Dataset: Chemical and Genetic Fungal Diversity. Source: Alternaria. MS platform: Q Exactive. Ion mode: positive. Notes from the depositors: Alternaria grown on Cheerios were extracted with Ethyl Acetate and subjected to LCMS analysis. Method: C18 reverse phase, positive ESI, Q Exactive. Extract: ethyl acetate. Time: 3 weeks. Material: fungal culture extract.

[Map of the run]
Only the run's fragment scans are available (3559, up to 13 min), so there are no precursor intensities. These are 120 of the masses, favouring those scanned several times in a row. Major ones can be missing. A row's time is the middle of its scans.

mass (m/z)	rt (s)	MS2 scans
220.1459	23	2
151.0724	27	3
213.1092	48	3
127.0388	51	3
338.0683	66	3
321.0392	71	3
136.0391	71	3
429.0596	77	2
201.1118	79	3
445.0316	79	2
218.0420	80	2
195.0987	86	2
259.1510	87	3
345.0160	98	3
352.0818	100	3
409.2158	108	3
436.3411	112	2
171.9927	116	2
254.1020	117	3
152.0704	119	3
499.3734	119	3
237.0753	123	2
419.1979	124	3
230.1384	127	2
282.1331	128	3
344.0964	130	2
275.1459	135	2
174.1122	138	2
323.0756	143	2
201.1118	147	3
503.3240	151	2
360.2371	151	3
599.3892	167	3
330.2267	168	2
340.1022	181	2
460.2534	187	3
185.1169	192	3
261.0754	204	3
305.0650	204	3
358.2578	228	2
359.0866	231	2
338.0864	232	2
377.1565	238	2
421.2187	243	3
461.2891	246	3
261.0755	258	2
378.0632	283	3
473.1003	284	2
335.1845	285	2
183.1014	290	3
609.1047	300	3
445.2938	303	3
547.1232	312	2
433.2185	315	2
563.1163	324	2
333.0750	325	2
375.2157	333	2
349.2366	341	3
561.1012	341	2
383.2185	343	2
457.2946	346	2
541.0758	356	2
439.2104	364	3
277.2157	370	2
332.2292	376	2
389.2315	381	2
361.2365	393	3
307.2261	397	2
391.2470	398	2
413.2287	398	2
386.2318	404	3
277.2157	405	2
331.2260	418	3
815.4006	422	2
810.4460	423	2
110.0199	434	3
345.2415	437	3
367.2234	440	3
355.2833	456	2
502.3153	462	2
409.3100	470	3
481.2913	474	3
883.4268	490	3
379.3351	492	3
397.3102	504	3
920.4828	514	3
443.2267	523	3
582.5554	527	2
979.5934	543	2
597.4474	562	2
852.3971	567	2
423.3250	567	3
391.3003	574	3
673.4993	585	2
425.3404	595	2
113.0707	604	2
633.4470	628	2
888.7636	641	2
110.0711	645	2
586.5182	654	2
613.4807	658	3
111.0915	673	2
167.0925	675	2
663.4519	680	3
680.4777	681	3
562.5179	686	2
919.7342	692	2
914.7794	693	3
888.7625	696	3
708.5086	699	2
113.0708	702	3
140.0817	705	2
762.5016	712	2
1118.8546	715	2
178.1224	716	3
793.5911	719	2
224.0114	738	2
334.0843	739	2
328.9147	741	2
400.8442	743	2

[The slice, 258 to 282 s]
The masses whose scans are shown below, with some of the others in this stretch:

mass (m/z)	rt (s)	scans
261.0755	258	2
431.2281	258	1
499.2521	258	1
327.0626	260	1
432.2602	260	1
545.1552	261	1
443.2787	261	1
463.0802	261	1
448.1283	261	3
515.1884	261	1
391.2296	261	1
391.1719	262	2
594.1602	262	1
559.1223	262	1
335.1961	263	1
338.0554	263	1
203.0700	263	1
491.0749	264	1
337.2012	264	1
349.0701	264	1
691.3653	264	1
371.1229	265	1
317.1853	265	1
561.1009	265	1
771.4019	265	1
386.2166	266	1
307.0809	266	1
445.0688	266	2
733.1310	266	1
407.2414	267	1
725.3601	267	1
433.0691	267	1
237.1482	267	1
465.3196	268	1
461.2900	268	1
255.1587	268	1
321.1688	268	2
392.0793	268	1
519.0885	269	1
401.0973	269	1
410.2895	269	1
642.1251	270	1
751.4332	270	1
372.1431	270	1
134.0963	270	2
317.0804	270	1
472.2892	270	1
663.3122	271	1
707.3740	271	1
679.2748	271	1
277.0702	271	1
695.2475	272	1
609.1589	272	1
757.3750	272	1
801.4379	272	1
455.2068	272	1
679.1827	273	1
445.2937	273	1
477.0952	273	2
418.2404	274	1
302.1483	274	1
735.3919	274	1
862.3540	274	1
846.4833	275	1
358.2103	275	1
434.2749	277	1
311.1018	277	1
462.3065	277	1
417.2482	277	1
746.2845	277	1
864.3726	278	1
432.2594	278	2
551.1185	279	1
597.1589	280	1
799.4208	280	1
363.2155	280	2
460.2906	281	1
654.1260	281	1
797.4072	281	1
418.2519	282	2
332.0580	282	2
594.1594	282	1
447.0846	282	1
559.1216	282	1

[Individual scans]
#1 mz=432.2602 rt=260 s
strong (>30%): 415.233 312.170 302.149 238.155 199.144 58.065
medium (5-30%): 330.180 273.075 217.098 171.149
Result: Tentatively Tentoxin, CC(C)CC1NC(=O)C(C)N(C)C(=O)CNC(=O)C(=Cc2ccccc2)N(C)C1=O or a related isomer (C22H30N4O4, [M+NH4]+). Estimated probability 0.63. Class: Carboxylic acids and derivatives.
Peak formulas, by exact mass: m/z 415.233 C22H31N4O4+ | m/z 330.180 C18H24N3O3+ | m/z 312.170 C18H22N3O2+ | m/z 302.149 C16H20N3O3+ | m/z 238.155 C12H20N3O2+ | m/z 199.144 C10H19N2O2+ | m/z 171.149 C9H19N2O+ | m/z 58.065 C3H8N+

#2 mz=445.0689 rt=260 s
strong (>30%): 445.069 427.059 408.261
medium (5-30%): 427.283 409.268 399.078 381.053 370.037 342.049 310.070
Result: Tentative composition C20H17N2O8S+. This scan alone may not settle the call. Estimated probability 0.80.
Peak formulas, by exact mass: m/z 445.069 precursor | m/z 427.059 C20H15N2O7S+ | m/z 381.053 C19H13N2O5S+ | m/z 370.037 C18H12NO6S+ | m/z 342.049 C16H10N2O7+• | m/z 310.070 C17H12NO5+

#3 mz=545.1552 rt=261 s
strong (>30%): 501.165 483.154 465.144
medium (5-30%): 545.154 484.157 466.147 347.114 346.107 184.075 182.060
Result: Precursor loses CO2 to 501.165. Ranked ion formulas (unconfirmed): C30H29N2O4S2+, score 0.32.

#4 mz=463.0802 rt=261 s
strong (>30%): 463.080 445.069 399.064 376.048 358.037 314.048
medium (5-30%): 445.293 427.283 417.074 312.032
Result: Tentative composition C20H19N2O9S+. Another ion of the same compound would help confirm this. Estimated probability 0.57.
Peak formulas, by exact mass: m/z 463.080 precursor | m/z 445.069 C20H17N2O8S+ | m/z 417.074 C19H17N2O7S+ | m/z 399.064 C19H15N2O6S+ | m/z 376.048 C17H14NO7S+ | m/z 358.037 C17H12NO6S+ | m/z 314.048 C16H12NO4S+ | m/z 312.032 C16H10NO4S+

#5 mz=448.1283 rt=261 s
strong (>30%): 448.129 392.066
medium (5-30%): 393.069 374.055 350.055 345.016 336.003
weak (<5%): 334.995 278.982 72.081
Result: Reads as metal adduct ion. Estimated probability 0.50.

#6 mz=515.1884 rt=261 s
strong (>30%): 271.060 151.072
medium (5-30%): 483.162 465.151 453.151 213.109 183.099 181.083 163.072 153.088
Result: Precursor loses CH4O to 483.162. Ranked ion formulas (unconfirmed): C25H32NaO10+, score 0.12.

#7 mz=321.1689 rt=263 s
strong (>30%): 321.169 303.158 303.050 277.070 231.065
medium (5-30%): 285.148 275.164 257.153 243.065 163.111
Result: Likely formula C18H24O5 ([M+H]+, ion C18H25O5+). Estimated probability 0.87.
Peak formulas, by exact mass: m/z 321.169 precursor | m/z 303.158 C18H23O4+ | m/z 285.148 C18H21O3+ | m/z 275.164 C17H23O3+ | m/z 257.153 C17H21O2+ | m/z 163.111 C11H15O+

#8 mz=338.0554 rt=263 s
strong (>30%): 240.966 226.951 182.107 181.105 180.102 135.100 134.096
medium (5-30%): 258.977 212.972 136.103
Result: Reads as inorganic or metal-containing ion. This scan alone may not settle the call. Estimated probability 0.78.

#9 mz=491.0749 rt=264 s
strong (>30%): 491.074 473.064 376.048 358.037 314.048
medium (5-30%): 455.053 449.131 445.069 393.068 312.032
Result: Precursor loses H2O to 473.064, 2 H2O to 455.053, CH2O2 to 445.069. Ranked ion formulas (unconfirmed): C21H19N2O10S+, score 0.19.

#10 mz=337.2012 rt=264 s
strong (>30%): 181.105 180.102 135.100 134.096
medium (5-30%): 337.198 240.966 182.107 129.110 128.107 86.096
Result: Low-mass fragments fit 134.096 C9H12N+, 128.107 C7H14NO+, 86.096 C5H12N+. Possible markers: 86.096 (leucine or isoleucine immonium).

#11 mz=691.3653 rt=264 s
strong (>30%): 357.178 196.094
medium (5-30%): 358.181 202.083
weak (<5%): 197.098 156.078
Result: Tentative composition C36H52N4NaO8+. Estimated probability 0.67. Class: Carboxylic acids and derivatives.
Peak formulas, by exact mass: m/z 357.178 C18H26N2NaO4+ | m/z 202.083 C10H13NNaO2+ | m/z 196.094 C8H15NNaO3+

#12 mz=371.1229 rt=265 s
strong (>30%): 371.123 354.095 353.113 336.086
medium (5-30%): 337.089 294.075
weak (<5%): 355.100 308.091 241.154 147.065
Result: The ion is C19H19N2O6+. Estimated probability 0.97.
Peak formulas, by exact mass: m/z 371.123 precursor | m/z 353.113 C19H17N2O5+ | m/z 336.086 C19H14NO5+ | m/z 294.075 C17H12NO4+ | m/z 147.065 C6H11O4+

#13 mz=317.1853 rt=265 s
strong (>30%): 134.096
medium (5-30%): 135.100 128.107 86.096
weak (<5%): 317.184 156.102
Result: Tentative composition C18H25N2O3+. Estimated probability 0.89. Class: Carboxylic acids and derivatives.
Chance of each structure for C18H26N2O4 [M+H-H2O]+: Simplicilliumtide H, CCC(C)C(NC(C)=O)C(=O)N(C)C(Cc1ccccc1)C(=O)O 34% | CC(=O)NC(CC(C)C)C(=O)N(C)C(Cc1ccccc1)C(=O)O (in silico) 6% | none of these 60%
Peak formulas, by exact mass: m/z 317.184 precursor | m/z 134.096 C9H12N+ | m/z 128.107 C7H14NO+ | m/z 86.096 C5H12N+

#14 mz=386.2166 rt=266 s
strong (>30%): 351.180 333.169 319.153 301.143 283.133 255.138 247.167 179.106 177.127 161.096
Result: Likely formula C19H28O7 ([M+NH4]+, ion C19H32NO7+). Estimated probability 0.96.
Peak formulas, by exact mass: m/z 351.180 C19H27O6+ | m/z 333.169 C19H25O5+ | m/z 319.153 C18H23O5+ | m/z 301.143 C18H21O4+ | m/z 283.133 C18H19O3+ | m/z 255.138 C17H19O2+ | m/z 179.106 C11H15O2+ | m/z 177.127 C12H17O+ | m/z 161.096 C11H13O+

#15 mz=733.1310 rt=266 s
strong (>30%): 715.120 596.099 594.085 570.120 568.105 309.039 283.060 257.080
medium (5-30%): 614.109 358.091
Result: Precursor loses H2O to 715.120. Ranked ion formulas (unconfirmed): C26H29N4O21+, score 0.19.

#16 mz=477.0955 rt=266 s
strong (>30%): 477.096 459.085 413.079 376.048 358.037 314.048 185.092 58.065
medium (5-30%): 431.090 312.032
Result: Tentative composition C21H21N2O9S+. Estimated probability 0.77.
Peak formulas, by exact mass: m/z 477.096 precursor | m/z 459.085 C21H19N2O8S+ | m/z 431.090 C20H19N2O7S+ | m/z 413.079 C20H17N2O6S+ | m/z 376.048 C17H14NO7S+ | m/z 358.037 C17H12NO6S+ | m/z 314.048 C16H12NO4S+ | m/z 312.032 C16H10NO4S+ | m/z 185.092 C8H13N2O3+ | m/z 58.065 C3H8N+

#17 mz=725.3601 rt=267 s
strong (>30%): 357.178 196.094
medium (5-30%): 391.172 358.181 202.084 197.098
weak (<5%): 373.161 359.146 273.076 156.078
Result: Tentative composition C33H57O17+. Another ion of the same compound would help confirm this.

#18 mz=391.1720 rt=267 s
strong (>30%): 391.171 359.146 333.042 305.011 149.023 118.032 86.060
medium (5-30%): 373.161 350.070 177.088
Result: Appears at about the same time as scan 14, and together they fit one molecule, C19H28O7, as [M+NH4]+ there and [M+Na]+ here. That would make the ion C19H28NaO7+.

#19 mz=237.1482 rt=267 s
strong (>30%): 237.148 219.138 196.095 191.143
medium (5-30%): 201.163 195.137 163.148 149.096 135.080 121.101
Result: Likely formula C14H20O3 ([M+H]+, ion C14H21O3+). Estimated probability 0.80.
Peak formulas, by exact mass: m/z 237.148 precursor | m/z 219.138 C14H19O2+ | m/z 195.137 C12H19O2+ | m/z 191.143 C13H19O+ | m/z 163.148 C12H19+ | m/z 149.096 C10H13O+ | m/z 135.080 C9H11O+ | m/z 121.101 C9H13+

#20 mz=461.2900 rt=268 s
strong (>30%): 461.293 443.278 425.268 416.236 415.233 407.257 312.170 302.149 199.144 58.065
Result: Low-mass fragments fit 58.065 C3H8N+.

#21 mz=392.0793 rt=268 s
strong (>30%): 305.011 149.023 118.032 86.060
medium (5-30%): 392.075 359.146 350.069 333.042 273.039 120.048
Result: Likely formula C18H17NO7S ([M+H]+, ion C18H18NO7S+). Estimated probability 0.77.
Peak formulas, by exact mass: m/z 392.075 precursor | m/z 350.069 C16H16NO6S+ | m/z 333.042 C16H13O6S+ | m/z 305.011 C14H9O6S+ | m/z 273.039 C14H9O6+ | m/z 149.023 C8H5O3+ | m/z 120.048 C4H10NOS+ | m/z 118.032 C4H8NOS+ | m/z 86.060 C4H8NO+

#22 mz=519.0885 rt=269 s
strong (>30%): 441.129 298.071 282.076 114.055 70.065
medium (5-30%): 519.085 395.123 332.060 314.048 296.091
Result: Low-mass fragments fit 114.055 C5H8NO2+, 70.065 C4H8N+. Possible markers: 70.065 (proline immonium). Ranked ion formulas (unconfirmed): C23H23N2O8S2+, score 0.18.

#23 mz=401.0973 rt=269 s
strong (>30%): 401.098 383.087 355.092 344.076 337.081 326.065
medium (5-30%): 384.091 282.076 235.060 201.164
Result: Likely formula C19H16N2O8 ([M+H]+, ion C19H17N2O8+). Estimated probability 0.74.
Peak formulas, by exact mass: m/z 401.098 precursor | m/z 383.087 C19H15N2O7+ | m/z 355.092 C18H15N2O6+ | m/z 344.076 C17H14NO7+ | m/z 337.081 C18H13N2O5+ | m/z 326.065 C17H12NO6+ | m/z 282.076 C16H12NO4+ | m/z 235.060 C12H11O5+

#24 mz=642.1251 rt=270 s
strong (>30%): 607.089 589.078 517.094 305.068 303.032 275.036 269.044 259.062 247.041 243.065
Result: Tentative composition C30H28NO13S+. Another ion of the same compound would help confirm this. Estimated probability 0.64.
Peak formulas, by exact mass: m/z 607.089 C30H23O12S+ | m/z 589.078 C30H21O11S+ | m/z 517.094 C28H21O8S+ | m/z 305.068 C12H17O7S+ | m/z 303.032 C15H11O5S+ | m/z 269.044 C15H9O5+ | m/z 259.062 C17H9NO2+• | m/z 243.065 C14H11O4+

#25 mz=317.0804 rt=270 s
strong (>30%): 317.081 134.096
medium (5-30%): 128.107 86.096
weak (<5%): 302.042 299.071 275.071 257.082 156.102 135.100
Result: Tentative composition C20H13O4+. The call may need more than this one scan.

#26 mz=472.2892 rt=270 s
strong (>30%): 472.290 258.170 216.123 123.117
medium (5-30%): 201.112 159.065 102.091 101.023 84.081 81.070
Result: Tentative composition C24H42NO8+. This scan alone may not settle the call. Estimated probability 0.78.
Peak formulas, by exact mass: m/z 472.290 precursor | m/z 258.170 C13H24NO4+ | m/z 216.123 C10H18NO4+ | m/z 201.112 C10H17O4+ | m/z 159.065 C7H11O4+ | m/z 123.117 C9H15+ | m/z 102.091 C5H12NO+ | m/z 101.023 C4H5O3+ | m/z 84.081 C5H10N+ | m/z 81.070 C6H9+

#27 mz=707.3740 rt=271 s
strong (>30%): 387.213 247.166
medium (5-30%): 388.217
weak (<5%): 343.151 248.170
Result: Ranked ion formulas (unconfirmed): C39H56NaO10+, score 0.19.

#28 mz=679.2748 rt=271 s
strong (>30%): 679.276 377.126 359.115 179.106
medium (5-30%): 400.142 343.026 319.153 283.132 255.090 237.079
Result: Unknown.

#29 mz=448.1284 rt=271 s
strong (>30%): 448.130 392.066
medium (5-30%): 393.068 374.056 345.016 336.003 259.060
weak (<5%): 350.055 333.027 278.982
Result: Reads as metal adduct ion. Estimated probability 0.50.

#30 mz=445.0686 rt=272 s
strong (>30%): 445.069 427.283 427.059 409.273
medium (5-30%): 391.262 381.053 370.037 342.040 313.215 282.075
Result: Tentative composition C20H17N2O8S+.

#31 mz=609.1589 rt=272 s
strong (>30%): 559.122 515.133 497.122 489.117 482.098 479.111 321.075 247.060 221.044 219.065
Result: Tentative composition C31H29O13+. Estimated probability 0.90.
Peak formulas, by exact mass: m/z 559.122 C30H23O11+ | m/z 515.133 C29H23O9+ | m/z 497.122 C29H21O8+ | m/z 489.117 C27H21O9+ | m/z 482.098 C28H18O8+• | m/z 479.111 C29H19O7+ | m/z 321.075 C19H13O5+ | m/z 247.060 C13H11O5+ | m/z 221.044 C11H9O5+ | m/z 219.065 C12H11O4+

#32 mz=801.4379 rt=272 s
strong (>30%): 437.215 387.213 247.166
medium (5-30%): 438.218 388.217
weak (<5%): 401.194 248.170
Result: Tentative composition C42H66NaO13+. Another ion of the same compound would help confirm this. Estimated probability 0.65.
Peak formulas, by exact mass: m/z 437.215 C21H34NaO8+ | m/z 387.213 C21H32NaO5+ | m/z 247.166 C14H24NaO2+

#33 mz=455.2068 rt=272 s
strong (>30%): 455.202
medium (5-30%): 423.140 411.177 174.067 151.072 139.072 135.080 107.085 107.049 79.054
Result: Low-mass fragments fit 135.080 C9H11O+, 107.085 C8H11+, 107.049 C7H7O+, 79.054 C6H7+.

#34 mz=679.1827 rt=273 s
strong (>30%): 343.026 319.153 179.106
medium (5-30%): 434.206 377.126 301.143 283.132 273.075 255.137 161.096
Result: No confident match or formula.

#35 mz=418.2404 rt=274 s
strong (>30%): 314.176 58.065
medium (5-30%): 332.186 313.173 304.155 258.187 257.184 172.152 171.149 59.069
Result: Low-mass fragments fit 171.149 C9H19N2O+, 58.065 C3H8N+.

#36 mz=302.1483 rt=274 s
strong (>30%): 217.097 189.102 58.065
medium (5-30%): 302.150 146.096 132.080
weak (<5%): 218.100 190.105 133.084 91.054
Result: Likely formula C16H19N3O3 ([M+H]+, ion C16H20N3O3+). Estimated probability 0.74.
Chance of each structure for C16H19N3O3 [M+H]+: CC1C(=O)N(C)C(=Cc2ccccc2)C(=O)NCC(=O)N1C (in silico) 15% | none of these 85%
Peak formulas, by exact mass: m/z 302.150 precursor | m/z 217.097 C12H13N2O2+ | m/z 189.102 C11H13N2O+ | m/z 146.096 C10H12N+ | m/z 132.080 C9H10N+ | m/z 58.065 C3H8N+

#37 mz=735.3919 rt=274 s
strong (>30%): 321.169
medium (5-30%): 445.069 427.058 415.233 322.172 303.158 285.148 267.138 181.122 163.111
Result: Low-mass fragments fit 163.111 C11H15O+.

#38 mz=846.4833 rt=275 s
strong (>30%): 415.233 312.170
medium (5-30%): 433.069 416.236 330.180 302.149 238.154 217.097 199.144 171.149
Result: [2M+NH4]+ of C22H30N4O4; probably Tentoxin, CC(C)CC1NC(=O)C(C)N(C)C(=O)CNC(=O)C(=Cc2ccccc2)N(C)C1=O or a near isomer. Another ion of the same compound would help confirm this. Estimated probability 0.79.
Peak formulas, by exact mass: m/z 330.180 C18H24N3O3+ | m/z 312.170 C18H22N3O2+ | m/z 302.149 C16H20N3O3+ | m/z 238.154 C12H20N3O2+ | m/z 217.097 C12H13N2O2+ | m/z 199.144 C10H19N2O2+ | m/z 171.149 C9H19N2O+

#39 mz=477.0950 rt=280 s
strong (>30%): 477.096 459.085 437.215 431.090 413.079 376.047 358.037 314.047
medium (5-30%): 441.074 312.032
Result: Tentative composition C21H21N2O9S+. Estimated probability 0.77.
Peak formulas, by exact mass: m/z 477.096 precursor | m/z 459.085 C21H19N2O8S+ | m/z 441.074 C21H17N2O7S+ | m/z 431.090 C20H19N2O7S+ | m/z 413.079 C20H17N2O6S+ | m/z 376.047 C17H14NO7S+ | m/z 358.037 C17H12NO6S+ | m/z 314.047 C16H12NO4S+ | m/z 312.032 C16H10NO4S+

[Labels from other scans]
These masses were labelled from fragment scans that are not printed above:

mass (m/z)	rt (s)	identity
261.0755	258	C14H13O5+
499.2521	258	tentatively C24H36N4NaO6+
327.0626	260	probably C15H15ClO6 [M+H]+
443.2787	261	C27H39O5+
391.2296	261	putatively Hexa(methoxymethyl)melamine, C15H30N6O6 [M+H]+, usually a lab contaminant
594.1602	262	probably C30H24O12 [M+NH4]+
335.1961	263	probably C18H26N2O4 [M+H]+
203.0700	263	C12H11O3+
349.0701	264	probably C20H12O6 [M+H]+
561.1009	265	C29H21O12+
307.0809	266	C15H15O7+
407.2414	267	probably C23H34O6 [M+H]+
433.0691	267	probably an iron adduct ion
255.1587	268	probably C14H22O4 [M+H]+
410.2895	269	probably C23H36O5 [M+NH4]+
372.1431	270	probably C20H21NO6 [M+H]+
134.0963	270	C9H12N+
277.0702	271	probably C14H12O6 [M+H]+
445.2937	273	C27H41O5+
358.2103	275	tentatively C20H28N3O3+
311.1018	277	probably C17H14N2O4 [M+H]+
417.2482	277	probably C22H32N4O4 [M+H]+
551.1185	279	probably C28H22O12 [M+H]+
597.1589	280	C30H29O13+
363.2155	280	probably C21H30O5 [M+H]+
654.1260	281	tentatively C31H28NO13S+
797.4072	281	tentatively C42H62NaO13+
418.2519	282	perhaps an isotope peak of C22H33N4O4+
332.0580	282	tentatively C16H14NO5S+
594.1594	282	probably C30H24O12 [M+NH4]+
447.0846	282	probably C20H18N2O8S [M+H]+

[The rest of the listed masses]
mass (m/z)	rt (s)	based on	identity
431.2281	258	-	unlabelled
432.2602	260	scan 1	tentatively Tentoxin or an isomer, C22H30N4O4 [M+NH4]+
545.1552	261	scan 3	unlabelled
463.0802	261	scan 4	tentatively C20H19N2O9S+
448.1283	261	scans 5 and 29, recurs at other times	probably a metal adduct ion (perhaps background, or a peak's tail)
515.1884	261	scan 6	unlabelled
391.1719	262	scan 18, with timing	probably [M+Na]+ of the molecule that gives 386.2166 (C19H28O7)
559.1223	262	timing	probably [M+H-H2O]+ of the molecule that gives 594.1602 (C30H24O12)
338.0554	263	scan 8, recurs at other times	probably an inorganic or metal-containing ion (perhaps background, or a peak's tail)
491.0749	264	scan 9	unlabelled
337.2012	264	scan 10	unlabelled
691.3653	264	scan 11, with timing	probably [2M+Na]+ of the molecule that gives 335.1961 (C18H26N2O4)
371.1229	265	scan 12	C19H19N2O6+
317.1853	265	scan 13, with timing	probably [M+H-H2O]+ of the molecule that gives 335.1961 (C18H26N2O4)
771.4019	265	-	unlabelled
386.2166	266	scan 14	probably C19H28O7 [M+NH4]+
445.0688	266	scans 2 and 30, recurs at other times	tentatively C20H17N2O8S+ (perhaps background, or a peak's tail)
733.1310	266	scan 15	unlabelled
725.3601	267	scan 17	tentatively C33H57O17+
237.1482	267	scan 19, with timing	probably [M+H-H2O]+ of the molecule that gives 255.1587 (C14H22O4)
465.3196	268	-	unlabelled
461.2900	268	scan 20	unlabelled
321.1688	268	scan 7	probably C18H24O5 [M+H]+
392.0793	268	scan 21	probably C18H17NO7S [M+H]+
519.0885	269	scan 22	unlabelled
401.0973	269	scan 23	probably C19H16N2O8 [M+H]+
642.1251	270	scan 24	tentatively C30H28NO13S+
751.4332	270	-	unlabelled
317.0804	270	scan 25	tentatively C20H13O4+
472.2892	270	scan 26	tentatively C24H42NO8+
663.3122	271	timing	probably [2M+Na]+ of the molecule that gives 321.1688 (C18H24O5)
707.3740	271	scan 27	unlabelled
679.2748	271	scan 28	unlabelled
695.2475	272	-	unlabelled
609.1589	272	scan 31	tentatively C31H29O13+
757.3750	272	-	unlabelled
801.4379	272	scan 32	tentatively C42H66NaO13+
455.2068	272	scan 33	unlabelled
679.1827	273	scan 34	unlabelled
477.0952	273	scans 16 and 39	tentatively C21H21N2O9S+
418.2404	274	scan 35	unlabelled
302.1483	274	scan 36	probably C16H19N3O3 [M+H]+
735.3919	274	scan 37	unlabelled
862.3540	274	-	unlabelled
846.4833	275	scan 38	likely Tentoxin or an isomer, C22H30N4O4 [2M+NH4]+
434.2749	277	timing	probably [M+NH4]+ of the molecule that gives 417.2482 (C22H32N4O4)
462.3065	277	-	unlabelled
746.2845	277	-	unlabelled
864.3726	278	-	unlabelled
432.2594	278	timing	probably [M+NH4]+ of the molecule that gives 846.4833 (likely Tentoxin or an isomer)
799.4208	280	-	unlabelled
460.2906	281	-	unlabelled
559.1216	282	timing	probably [M+H-H2O]+ of the molecule that gives 594.1594 (C30H24O12)

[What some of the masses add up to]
- At 262 s, 2 masses probably come from one molecule, C30H24O12: 594.1602 [M+NH4]+ and 559.1223 [M+H-H2O]+.
- At 263 s, 3 masses probably come from one molecule, C18H26N2O4: 335.1961 [M+H]+, 317.1853 [M+H-H2O]+ and 691.3653 [2M+Na]+.
- At 266 s, 2 masses probably come from one molecule, C19H28O7: 386.2166 [M+NH4]+ and 391.1719 [M+Na]+.
- At 268 s, 2 masses probably come from one molecule, C14H22O4: 255.1587 [M+H]+ and 237.1482 [M+H-H2O]+.
- At 268 s, 2 masses probably come from one molecule, C18H24O5: 321.1688 [M+H]+ and 663.3122 [2M+Na]+.
- At 275 s, 2 masses probably come from one molecule, likely Tentoxin or an isomer (C22H30N4O4): 846.4833 [2M+NH4]+ and 432.2594 [M+NH4]+.
- At 277 s, 2 masses probably come from one molecule, C22H32N4O4: 417.2482 [M+H]+ and 434.2749 [M+NH4]+.
- At 282 s, 2 masses probably come from one molecule, C30H24O12: 594.1594 [M+NH4]+ and 559.1216 [M+H-H2O]+.